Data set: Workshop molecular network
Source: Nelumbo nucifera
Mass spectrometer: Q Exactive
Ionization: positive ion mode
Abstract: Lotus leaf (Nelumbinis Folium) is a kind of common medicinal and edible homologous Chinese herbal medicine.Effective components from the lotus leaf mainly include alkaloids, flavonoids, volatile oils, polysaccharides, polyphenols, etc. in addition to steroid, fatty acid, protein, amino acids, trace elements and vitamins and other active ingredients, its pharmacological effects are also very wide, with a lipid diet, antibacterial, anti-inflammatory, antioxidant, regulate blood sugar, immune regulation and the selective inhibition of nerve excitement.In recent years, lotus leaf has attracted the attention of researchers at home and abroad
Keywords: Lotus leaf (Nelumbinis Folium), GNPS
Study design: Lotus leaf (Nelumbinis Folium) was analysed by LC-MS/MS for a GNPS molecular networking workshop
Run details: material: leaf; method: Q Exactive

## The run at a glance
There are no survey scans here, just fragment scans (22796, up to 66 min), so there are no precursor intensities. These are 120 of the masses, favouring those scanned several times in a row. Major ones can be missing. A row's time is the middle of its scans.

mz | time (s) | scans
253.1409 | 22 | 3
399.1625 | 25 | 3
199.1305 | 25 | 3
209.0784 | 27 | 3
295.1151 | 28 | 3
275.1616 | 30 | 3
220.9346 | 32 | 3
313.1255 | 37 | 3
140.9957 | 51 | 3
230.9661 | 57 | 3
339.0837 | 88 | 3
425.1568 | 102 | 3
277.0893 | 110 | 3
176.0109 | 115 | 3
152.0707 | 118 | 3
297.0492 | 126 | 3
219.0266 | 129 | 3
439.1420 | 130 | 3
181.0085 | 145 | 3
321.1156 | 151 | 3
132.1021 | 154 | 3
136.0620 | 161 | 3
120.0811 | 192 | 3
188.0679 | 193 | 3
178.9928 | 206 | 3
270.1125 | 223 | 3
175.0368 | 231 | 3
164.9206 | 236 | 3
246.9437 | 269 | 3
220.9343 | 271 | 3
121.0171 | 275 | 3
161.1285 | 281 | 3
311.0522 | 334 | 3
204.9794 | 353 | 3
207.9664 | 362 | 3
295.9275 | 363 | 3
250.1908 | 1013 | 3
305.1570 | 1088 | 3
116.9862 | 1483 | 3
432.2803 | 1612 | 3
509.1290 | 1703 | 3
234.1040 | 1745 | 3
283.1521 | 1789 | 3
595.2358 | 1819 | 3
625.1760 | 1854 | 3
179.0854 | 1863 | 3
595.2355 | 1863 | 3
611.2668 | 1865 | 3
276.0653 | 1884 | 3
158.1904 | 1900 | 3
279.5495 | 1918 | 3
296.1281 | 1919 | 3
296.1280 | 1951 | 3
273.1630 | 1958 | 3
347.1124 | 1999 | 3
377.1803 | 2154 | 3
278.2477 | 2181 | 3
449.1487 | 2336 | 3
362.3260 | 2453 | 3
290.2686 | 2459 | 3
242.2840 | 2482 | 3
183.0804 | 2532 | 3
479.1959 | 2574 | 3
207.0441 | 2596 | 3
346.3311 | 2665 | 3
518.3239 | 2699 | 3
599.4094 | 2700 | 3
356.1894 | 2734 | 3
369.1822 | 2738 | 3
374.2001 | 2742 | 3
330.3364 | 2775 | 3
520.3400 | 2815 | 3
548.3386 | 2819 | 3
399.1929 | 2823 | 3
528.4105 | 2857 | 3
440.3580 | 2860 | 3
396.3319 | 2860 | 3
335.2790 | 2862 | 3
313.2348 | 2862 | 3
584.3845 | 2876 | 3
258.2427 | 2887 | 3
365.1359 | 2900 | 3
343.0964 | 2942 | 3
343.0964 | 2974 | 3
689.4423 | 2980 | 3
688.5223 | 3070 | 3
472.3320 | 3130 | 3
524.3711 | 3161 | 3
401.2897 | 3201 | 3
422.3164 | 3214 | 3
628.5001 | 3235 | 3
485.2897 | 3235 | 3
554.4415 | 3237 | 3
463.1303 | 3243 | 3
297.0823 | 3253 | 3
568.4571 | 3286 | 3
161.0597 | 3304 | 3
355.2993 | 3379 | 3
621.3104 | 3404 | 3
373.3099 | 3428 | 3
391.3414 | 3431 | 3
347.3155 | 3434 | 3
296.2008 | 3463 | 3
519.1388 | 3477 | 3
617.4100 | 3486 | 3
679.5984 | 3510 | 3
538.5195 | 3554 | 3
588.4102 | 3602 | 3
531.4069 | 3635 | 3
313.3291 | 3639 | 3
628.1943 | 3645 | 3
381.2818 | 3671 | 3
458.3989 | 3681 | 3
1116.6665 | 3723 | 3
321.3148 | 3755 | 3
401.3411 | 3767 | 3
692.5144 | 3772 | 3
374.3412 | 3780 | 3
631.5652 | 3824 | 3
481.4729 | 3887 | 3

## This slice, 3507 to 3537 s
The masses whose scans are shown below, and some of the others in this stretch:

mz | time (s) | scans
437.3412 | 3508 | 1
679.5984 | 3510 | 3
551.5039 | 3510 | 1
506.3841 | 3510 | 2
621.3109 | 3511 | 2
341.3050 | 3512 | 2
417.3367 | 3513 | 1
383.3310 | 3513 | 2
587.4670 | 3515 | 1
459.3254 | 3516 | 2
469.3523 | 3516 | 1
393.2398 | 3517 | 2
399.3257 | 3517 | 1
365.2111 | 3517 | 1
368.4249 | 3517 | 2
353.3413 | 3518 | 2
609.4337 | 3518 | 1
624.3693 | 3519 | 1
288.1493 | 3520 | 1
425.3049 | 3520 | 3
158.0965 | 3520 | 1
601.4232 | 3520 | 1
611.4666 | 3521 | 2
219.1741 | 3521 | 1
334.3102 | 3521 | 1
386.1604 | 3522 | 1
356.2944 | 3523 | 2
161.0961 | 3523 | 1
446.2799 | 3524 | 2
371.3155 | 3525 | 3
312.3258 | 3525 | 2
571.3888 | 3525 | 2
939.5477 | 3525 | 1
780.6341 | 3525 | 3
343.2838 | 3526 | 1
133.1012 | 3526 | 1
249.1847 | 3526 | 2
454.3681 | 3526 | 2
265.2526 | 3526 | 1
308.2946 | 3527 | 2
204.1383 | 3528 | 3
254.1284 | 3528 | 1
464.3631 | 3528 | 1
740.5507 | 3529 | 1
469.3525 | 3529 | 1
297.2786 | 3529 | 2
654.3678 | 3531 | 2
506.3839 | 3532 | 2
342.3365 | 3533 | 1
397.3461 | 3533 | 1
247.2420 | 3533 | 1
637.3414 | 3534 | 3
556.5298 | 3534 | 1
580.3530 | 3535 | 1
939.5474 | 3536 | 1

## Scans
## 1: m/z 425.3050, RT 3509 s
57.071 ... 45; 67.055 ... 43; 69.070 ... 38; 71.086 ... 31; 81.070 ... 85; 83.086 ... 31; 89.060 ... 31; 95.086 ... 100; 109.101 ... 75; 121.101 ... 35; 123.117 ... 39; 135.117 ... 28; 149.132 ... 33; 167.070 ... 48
Likely formula C28H40O3 ([M+H]+, ion C28H41O3+). Class: Prenol lipids.
Structure candidates for C28H40O3 [M+H]+, most likely first:
  45% COC1=CC(=O)C(C)=C(CC=C(C)CCC=C(C)CCC=C(C)CCC=C(C)C)C1=O
  3% COC1=CC(=O)C(CC=C(C)CCC=C(C)CCC=C(C)CCC=C(C)C)=C(C)C1=O (in silico)
  52% none of these
Peaks:
  167.070: C9H11O3+
  149.132: C11H17+
  135.117: C10H15+
  123.117: C9H15+
  121.101: C9H13+
  109.101: C8H13+
  95.086: C7H11+
  83.086: C6H11+
  81.070: C6H9+
  71.086: C5H11+
  69.070: C5H9+
  67.055: C5H7+
  57.071: C4H9+

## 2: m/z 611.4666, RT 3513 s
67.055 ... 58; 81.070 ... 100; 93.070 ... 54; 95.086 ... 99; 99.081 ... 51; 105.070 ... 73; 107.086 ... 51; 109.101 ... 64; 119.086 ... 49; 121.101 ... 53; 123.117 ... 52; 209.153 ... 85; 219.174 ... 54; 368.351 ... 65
Ion formula C39H63O5+; adduct and structure open.
Peaks:
  219.174: C15H23O+
  209.153: C13H21O2+
  123.117: C9H15+
  121.101: C9H13+
  119.086: C9H11+
  109.101: C8H13+
  107.086: C8H11+
  105.070: C8H9+
  99.081: C6H11O+
  95.086: C7H11+
  93.070: C7H9+
  81.070: C6H9+
  67.055: C5H7+

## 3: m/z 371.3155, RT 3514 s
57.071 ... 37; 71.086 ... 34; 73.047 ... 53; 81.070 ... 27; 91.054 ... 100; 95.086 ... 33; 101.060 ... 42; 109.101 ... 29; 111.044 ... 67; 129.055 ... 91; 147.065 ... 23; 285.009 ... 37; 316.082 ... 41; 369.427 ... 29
Likely formula C22H42O4 ([M+H]+, ion C22H43O4+).
Structure candidates for C22H42O4 [M+H]+, most likely first:
  44% Di(2-ethylhexyl) adipate, CCCCC(CC)COC(=O)CCCCC(=O)OCC(CC)CCCC
  5% Dioctyl adipate, CCCCCCCCOC(=O)CCCCC(=O)OCCCCCCCC
  51% none of these
Peaks:
  147.065: C6H11O4+
  129.055: C6H9O3+
  111.044: C6H7O2+
  109.101: C8H13+
  101.060: C5H9O2+
  95.086: C7H11+
  91.054: C7H7+
  81.070: C6H9+
  71.086: C5H11+
  57.071: C4H9+

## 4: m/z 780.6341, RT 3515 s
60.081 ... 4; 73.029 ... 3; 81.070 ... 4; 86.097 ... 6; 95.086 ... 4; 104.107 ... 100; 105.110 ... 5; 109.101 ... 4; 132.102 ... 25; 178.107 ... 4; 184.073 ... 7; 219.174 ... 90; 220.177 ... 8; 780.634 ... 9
Tentative composition C46H86NO8+.
Peaks:
  780.634: C46H86NO8+ (precursor)
  219.174: C15H23O+
  178.107: C7H16NO4+
  132.102: C6H14NO2+
  104.107: C5H14NO+
  95.086: C7H11+
  86.097: C5H12N+
  60.081: C3H10N+

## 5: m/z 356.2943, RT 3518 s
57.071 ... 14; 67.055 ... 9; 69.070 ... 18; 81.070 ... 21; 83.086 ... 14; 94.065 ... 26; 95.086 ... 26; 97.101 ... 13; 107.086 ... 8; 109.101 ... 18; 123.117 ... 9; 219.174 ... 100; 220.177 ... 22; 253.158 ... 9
Likely formula C24H37NO ([M+H]+, ion C24H38NO+).
Peaks:
  219.174: C15H23O+
  123.117: C9H15+
  109.101: C8H13+
  107.086: C8H11+
  97.101: C7H13+
  95.086: C7H11+
  94.065: C6H8N+
  83.086: C6H11+
  81.070: C6H9+
  69.070: C5H9+
  67.055: C5H7+
  57.071: C4H9+

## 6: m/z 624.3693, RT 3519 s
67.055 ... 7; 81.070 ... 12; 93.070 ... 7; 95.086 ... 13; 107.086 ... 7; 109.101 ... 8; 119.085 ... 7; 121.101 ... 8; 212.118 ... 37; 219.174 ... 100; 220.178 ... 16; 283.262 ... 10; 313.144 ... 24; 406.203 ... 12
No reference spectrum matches. Formula candidates: C28H54N3O12+ 0.28. Small ions: 121.101 C9H13+, 119.085 C9H11+, 109.101 C8H13+, 107.086 C8H11+, 95.086 C7H11+, 93.070 C7H9+, 81.070 C6H9+.

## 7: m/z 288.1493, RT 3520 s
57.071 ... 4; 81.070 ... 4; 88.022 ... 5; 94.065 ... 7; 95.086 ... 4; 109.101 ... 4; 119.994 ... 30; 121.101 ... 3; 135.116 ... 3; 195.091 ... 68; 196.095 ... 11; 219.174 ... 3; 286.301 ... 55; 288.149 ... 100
Tentatively Triphenylguanidine, c1ccc(N=C(Nc2ccccc2)Nc2ccccc2)cc1 or a related isomer (C19H17N3, [M+H]+).

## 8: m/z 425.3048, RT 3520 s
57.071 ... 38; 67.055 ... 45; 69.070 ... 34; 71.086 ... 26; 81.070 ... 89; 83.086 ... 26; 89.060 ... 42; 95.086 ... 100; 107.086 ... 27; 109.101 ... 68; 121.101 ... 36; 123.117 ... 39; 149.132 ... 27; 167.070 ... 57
Likely formula C28H40O3 ([M+H]+, ion C28H41O3+). Class: Prenol lipids.
Structure candidates for C28H40O3 [M+H]+, most likely first:
  45% COC1=CC(=O)C(C)=C(CC=C(C)CCC=C(C)CCC=C(C)CCC=C(C)C)C1=O
  3% COC1=CC(=O)C(CC=C(C)CCC=C(C)CCC=C(C)CCC=C(C)C)=C(C)C1=O (in silico)
  52% none of these
Peaks:
  167.070: C9H11O3+
  149.132: C11H17+
  123.117: C9H15+
  121.101: C9H13+
  109.101: C8H13+
  107.086: C8H11+
  95.086: C7H11+
  83.086: C6H11+
  81.070: C6H9+
  71.086: C5H11+
  69.070: C5H9+
  67.055: C5H7+
  57.071: C4H9+

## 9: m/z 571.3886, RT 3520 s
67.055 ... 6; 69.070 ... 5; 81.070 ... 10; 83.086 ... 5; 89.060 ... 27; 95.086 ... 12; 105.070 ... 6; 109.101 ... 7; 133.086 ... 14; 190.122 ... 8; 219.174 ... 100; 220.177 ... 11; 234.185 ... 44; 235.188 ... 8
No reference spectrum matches. No confident formula. Small ions: 133.086 C6H13O3+, 109.101 C8H13+, 105.070 C8H9+, 95.086 C7H11+, 89.060 C4H9O2+, 81.070 C6H9+, 69.070 C5H9+. Often a marker: 89.060 (polyethylene glycol unit); isomers are possible.

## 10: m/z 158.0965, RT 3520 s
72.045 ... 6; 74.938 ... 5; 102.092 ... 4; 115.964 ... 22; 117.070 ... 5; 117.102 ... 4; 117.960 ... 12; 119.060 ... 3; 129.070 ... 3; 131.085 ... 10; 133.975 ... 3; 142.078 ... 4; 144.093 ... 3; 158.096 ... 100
Tentative composition C11H12N+. The call may need more than this one scan.

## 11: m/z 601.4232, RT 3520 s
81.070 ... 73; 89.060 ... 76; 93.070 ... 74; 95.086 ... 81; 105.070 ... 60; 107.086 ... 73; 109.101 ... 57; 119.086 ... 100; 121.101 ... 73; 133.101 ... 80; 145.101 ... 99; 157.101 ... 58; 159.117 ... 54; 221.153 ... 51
Ion formula C40H57O4+; adduct and structure open. Class: Prenol lipids.
Peaks:
  221.153: C14H21O2+
  159.117: C12H15+
  157.101: C12H13+
  145.101: C11H13+
  133.101: C10H13+
  121.101: C9H13+
  119.086: C9H11+
  109.101: C8H13+
  107.086: C8H11+
  105.070: C8H9+
  95.086: C7H11+
  93.070: C7H9+
  81.070: C6H9+

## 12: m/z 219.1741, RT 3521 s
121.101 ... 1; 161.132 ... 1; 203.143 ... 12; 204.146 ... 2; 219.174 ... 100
Ion formula C15H23O+; adduct and structure open. Possibly formed in the source.
Peaks:
  219.174: C15H23O+ (precursor)
  203.143: C14H19O+
  161.132: C12H17+
  121.101: C9H13+

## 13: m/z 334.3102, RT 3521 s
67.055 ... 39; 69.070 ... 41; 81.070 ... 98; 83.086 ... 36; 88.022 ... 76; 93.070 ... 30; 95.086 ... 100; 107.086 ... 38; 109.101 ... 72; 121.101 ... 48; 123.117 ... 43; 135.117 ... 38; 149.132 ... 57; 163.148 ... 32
Ion formula C22H40NO+; adduct and structure open.
Peaks:
  163.148: C12H19+
  149.132: C11H17+
  135.117: C10H15+
  123.117: C9H15+
  121.101: C9H13+
  109.101: C8H13+
  107.086: C8H11+
  95.086: C7H11+
  93.070: C7H9+
  83.086: C6H11+
  81.070: C6H9+
  69.070: C5H9+
  67.055: C5H7+

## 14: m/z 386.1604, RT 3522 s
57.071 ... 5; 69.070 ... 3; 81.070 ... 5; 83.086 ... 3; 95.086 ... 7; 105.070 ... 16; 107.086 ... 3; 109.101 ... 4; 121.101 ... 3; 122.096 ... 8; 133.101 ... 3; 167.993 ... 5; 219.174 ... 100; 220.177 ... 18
Tentative composition C22H28NOS2+. Class: Benzothiazoles.
Peaks:
  219.174: C15H23O+
  167.993: C7H6NS2+
  122.096: C8H12N+
  109.101: C8H13+
  105.070: C8H9+
  95.086: C7H11+
  81.070: C6H9+
  57.071: C4H9+

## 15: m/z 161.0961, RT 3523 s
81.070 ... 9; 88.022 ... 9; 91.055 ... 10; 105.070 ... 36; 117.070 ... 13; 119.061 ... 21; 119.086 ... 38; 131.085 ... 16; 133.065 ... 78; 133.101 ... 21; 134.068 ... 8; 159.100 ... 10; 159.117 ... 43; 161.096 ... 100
Ion formula C11H13O+; adduct and structure open.
Peaks:
  161.096: C11H13O+ (precursor)
  133.101: C10H13+
  133.065: C9H9O+
  131.085: C10H11+
  119.086: C9H11+
  117.070: C9H9+
  105.070: C8H9+
  91.055: C7H7+
  81.070: C6H9+

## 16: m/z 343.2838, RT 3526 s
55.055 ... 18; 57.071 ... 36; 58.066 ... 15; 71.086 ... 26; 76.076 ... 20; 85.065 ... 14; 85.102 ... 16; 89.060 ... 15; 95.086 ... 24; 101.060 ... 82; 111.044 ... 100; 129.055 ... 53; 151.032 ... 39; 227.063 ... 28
Likely formula C20H38O4 ([M+H]+, ion C20H39O4+). Class: Fatty Acyls.
Peaks:
  129.055: C6H9O3+
  111.044: C6H7O2+
  101.060: C5H9O2+
  95.086: C7H11+
  85.102: C6H13+
  85.065: C5H9O+
  71.086: C5H11+
  57.071: C4H9+
  55.055: C4H7+

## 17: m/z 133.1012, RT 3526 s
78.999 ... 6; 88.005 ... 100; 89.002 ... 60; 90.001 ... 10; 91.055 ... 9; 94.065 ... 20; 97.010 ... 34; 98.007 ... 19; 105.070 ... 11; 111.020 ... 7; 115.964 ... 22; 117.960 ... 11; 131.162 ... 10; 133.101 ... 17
Ion formula C10H13+; adduct and structure open. Possibly formed in the source. Much of the strong signal is not assigned to this ion.

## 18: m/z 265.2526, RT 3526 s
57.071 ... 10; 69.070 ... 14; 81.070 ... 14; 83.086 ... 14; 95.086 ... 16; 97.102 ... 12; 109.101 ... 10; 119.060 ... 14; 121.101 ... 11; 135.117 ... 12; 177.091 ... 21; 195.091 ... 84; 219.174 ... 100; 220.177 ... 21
Ion formula C18H33O+; adduct and structure open. Much of the strong signal is not assigned to this ion.

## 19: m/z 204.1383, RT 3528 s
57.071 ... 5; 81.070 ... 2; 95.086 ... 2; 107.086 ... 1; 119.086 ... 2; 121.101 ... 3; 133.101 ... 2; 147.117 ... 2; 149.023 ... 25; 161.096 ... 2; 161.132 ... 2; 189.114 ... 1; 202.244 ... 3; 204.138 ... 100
Tentative composition C13H18NO+.

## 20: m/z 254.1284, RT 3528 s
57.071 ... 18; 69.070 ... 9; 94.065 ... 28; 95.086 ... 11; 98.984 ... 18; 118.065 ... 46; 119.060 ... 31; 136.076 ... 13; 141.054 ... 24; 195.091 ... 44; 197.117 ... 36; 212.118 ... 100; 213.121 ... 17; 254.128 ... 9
Likely formula C15H15N3O ([M+H]+, ion C15H16N3O+). Class: Benzene and substituted derivatives.
Structure candidates for C15H15N3O [M+H]+, most likely first:
  14% N-(N,N'-diphenylcarbamimidoyl)acetamide, CC(=O)NC(=Nc1ccccc1)Nc1ccccc1
  4% CC(=O)N(C(N)=Nc1ccccc1)c1ccccc1 (in silico)
  82% none of these
Peaks:
  254.128: C15H16N3O+ (precursor)
  212.118: C13H14N3+
  195.091: C13H11N2+
  136.076: C8H10NO+
  119.060: C7H7N2+
  118.065: C8H8N+
  95.086: C7H11+
  94.065: C6H8N+
  69.070: C5H9+
  57.071: C4H9+

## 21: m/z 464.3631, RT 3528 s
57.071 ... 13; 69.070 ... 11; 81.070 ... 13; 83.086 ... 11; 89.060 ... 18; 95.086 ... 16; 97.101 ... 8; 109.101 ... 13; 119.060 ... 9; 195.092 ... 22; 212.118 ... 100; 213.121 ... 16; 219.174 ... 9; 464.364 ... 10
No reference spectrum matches. Formula candidates: C30H46N3O+ 0.37. Small ions: 119.060 C7H7N2+, 109.101 C8H13+, 97.101 C7H13+, 95.086 C7H11+, 89.060 C4H9O2+, 83.086 C6H11+, 81.070 C6H9+, 69.070 C5H9+. Often a marker: 89.060 (polyethylene glycol unit); isomers are possible.

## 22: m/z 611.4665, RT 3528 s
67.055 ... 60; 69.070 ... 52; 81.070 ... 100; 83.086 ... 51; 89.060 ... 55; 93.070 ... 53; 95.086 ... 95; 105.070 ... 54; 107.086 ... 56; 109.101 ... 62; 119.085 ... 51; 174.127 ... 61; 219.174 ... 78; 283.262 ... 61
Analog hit: DG 36:6 | [M+H]+ | delta -2.0157 | -H2. So [M+H]+ of C39H62O5. Suggests two fewer hydrogens (one more ring or double bond). The formula is firmer than the structure.
Peaks:
  119.085: C9H11+
  109.101: C8H13+
  107.086: C8H11+
  105.070: C8H9+
  95.086: C7H11+
  93.070: C7H9+
  83.086: C6H11+
  81.070: C6H9+
  69.070: C5H9+
  67.055: C5H7+

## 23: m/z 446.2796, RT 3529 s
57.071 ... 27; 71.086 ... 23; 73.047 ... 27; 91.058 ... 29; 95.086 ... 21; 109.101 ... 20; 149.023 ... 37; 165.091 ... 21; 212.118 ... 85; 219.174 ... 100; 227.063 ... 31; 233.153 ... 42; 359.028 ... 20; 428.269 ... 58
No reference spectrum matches. Formula candidates: C19H46NO6P2+ 0.16. Losses from the precursor: H2O to 428.269. Small ions: 149.023 C8H5O3+, 109.101 C8H13+, 95.086 C7H11+. Often a marker: 149.023 (phthalate); isomers are possible.

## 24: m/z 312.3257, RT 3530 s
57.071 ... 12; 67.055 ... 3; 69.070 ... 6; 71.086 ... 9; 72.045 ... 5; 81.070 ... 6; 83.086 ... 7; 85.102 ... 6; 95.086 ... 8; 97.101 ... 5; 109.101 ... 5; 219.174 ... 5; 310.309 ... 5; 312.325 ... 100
Likely formula C20H41NO ([M+H]+, ion C20H42NO+).
Peaks:
  312.325: C20H42NO+ (precursor)
  109.101: C8H13+
  97.101: C7H13+
  95.086: C7H11+
  85.102: C6H13+
  83.086: C6H11+
  81.070: C6H9+
  72.045: C3H6NO+
  71.086: C5H11+
  69.070: C5H9+
  67.055: C5H7+
  57.071: C4H9+

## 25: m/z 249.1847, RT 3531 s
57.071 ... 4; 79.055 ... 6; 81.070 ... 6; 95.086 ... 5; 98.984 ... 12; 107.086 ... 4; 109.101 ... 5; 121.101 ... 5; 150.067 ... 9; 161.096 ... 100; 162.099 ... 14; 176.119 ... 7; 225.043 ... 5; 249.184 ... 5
Likely formula C16H24O2 ([M+H]+, ion C16H25O2+).
Peaks:
  249.184: C16H25O2+ (precursor)
  161.096: C11H13O+
  121.101: C9H13+
  109.101: C8H13+
  107.086: C8H11+
  95.086: C7H11+
  81.070: C6H9+
  79.055: C6H7+

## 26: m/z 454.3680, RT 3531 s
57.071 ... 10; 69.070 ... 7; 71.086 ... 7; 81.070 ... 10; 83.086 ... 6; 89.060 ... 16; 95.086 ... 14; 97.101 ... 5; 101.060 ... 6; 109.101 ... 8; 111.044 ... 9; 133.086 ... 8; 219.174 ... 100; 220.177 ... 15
Tentative composition C30H48NO2+.
Peaks:
  219.174: C15H23O+
  111.044: C6H7O2+
  109.101: C8H13+
  101.060: C5H9O2+
  97.101: C7H13+
  95.086: C7H11+
  83.086: C6H11+
  81.070: C6H9+
  71.086: C5H11+
  69.070: C5H9+
  57.071: C4H9+

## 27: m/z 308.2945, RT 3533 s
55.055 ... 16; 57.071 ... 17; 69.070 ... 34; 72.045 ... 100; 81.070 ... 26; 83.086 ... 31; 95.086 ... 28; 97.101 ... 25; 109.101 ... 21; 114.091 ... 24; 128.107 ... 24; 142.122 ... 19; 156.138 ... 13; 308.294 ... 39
Probably FA 18:2 amide of dimethylamine, C20H37NO, as [M+H]+.
Peaks:
  308.294: C20H38NO+ (precursor)
  156.138: C9H18NO+
  142.122: C8H16NO+
  128.107: C7H14NO+
  114.091: C6H12NO+
  109.101: C8H13+
  97.101: C7H13+
  95.086: C7H11+
  83.086: C6H11+
  81.070: C6H9+
  72.045: C3H6NO+
  69.070: C5H9+
  57.071: C4H9+
  55.055: C4H7+

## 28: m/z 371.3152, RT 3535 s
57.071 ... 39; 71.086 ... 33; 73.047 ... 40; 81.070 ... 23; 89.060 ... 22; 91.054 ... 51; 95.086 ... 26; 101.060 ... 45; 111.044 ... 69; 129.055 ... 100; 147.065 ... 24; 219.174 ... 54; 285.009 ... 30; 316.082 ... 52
Likely formula C22H42O4 ([M+H]+, ion C22H43O4+). Class: Fatty Acyls.
Peaks:
  147.065: C6H11O4+
  129.055: C6H9O3+
  111.044: C6H7O2+
  101.060: C5H9O2+
  95.086: C7H11+
  91.054: C7H7+
  81.070: C6H9+
  71.086: C5H11+
  57.071: C4H9+

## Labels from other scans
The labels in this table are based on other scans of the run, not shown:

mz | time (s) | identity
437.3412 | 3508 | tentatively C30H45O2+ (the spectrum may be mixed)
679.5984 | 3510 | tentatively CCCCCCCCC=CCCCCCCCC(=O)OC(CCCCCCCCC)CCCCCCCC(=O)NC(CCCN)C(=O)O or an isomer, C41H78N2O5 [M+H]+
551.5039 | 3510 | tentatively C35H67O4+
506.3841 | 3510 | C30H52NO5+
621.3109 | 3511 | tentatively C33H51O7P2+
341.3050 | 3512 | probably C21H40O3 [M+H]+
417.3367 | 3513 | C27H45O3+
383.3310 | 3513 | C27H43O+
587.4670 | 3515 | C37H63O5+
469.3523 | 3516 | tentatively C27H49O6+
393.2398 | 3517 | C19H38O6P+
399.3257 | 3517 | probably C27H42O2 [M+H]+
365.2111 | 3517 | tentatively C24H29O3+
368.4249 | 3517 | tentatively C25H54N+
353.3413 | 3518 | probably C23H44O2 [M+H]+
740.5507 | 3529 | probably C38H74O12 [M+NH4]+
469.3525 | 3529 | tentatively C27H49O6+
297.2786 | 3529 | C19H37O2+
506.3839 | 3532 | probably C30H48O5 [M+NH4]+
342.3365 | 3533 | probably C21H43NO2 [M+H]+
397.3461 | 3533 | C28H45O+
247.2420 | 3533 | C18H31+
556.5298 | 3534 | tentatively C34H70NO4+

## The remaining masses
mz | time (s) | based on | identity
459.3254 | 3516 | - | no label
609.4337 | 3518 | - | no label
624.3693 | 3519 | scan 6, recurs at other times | no label (perhaps background, or a peak's tail)
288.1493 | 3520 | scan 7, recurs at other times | tentatively Triphenylguanidine or an isomer, C19H17N3 [M+H]+, usually a lab contaminant (perhaps background, or a peak's tail)
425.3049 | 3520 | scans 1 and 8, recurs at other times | probably C28H40O3 [M+H]+ (perhaps background, or a peak's tail)
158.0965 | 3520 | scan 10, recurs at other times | tentatively C11H12N+ (perhaps background, or a peak's tail)
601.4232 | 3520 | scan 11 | C40H57O4+
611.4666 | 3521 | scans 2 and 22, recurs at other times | probably C39H62O5 [M+H]+ (perhaps background, or a peak's tail)
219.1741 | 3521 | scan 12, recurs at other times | C15H23O+ (perhaps background, or a peak's tail)
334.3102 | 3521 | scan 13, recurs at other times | C22H40NO+ (perhaps background, or a peak's tail)
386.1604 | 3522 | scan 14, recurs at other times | tentatively C22H28NOS2+ (perhaps background, or a peak's tail)
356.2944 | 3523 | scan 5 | probably C24H37NO [M+H]+
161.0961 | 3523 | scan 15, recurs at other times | C11H13O+ (perhaps background, or a peak's tail)
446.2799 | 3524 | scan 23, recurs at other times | no label (perhaps background, or a peak's tail)
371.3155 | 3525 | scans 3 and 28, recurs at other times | probably C22H42O4 [M+H]+ (perhaps background, or a peak's tail)
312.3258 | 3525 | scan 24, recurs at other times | probably C20H41NO [M+H]+ (perhaps background, or a peak's tail)
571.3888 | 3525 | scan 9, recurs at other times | no label (perhaps background, or a peak's tail)
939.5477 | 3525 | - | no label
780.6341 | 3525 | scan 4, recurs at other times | tentatively C46H86NO8+ (perhaps background, or a peak's tail)
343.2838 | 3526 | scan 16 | probably C20H38O4 [M+H]+
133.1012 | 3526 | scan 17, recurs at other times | probably C10H13+ (the spectrum may be mixed) (perhaps background, or a peak's tail)
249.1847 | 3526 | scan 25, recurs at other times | probably C16H24O2 [M+H]+ (perhaps background, or a peak's tail)
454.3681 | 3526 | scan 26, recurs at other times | tentatively C30H48NO2+ (perhaps background, or a peak's tail)
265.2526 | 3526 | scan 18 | probably C18H33O+ (the spectrum may be mixed)
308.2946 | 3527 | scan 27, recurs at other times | likely FA 18:2 amide of dimethylamine, C20H37NO [M+H]+ (perhaps background, or a peak's tail)
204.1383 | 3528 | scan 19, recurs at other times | tentatively C13H18NO+ (perhaps background, or a peak's tail)
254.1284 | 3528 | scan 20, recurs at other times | probably C15H15N3O [M+H]+ (perhaps background, or a peak's tail)
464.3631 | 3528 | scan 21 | no label
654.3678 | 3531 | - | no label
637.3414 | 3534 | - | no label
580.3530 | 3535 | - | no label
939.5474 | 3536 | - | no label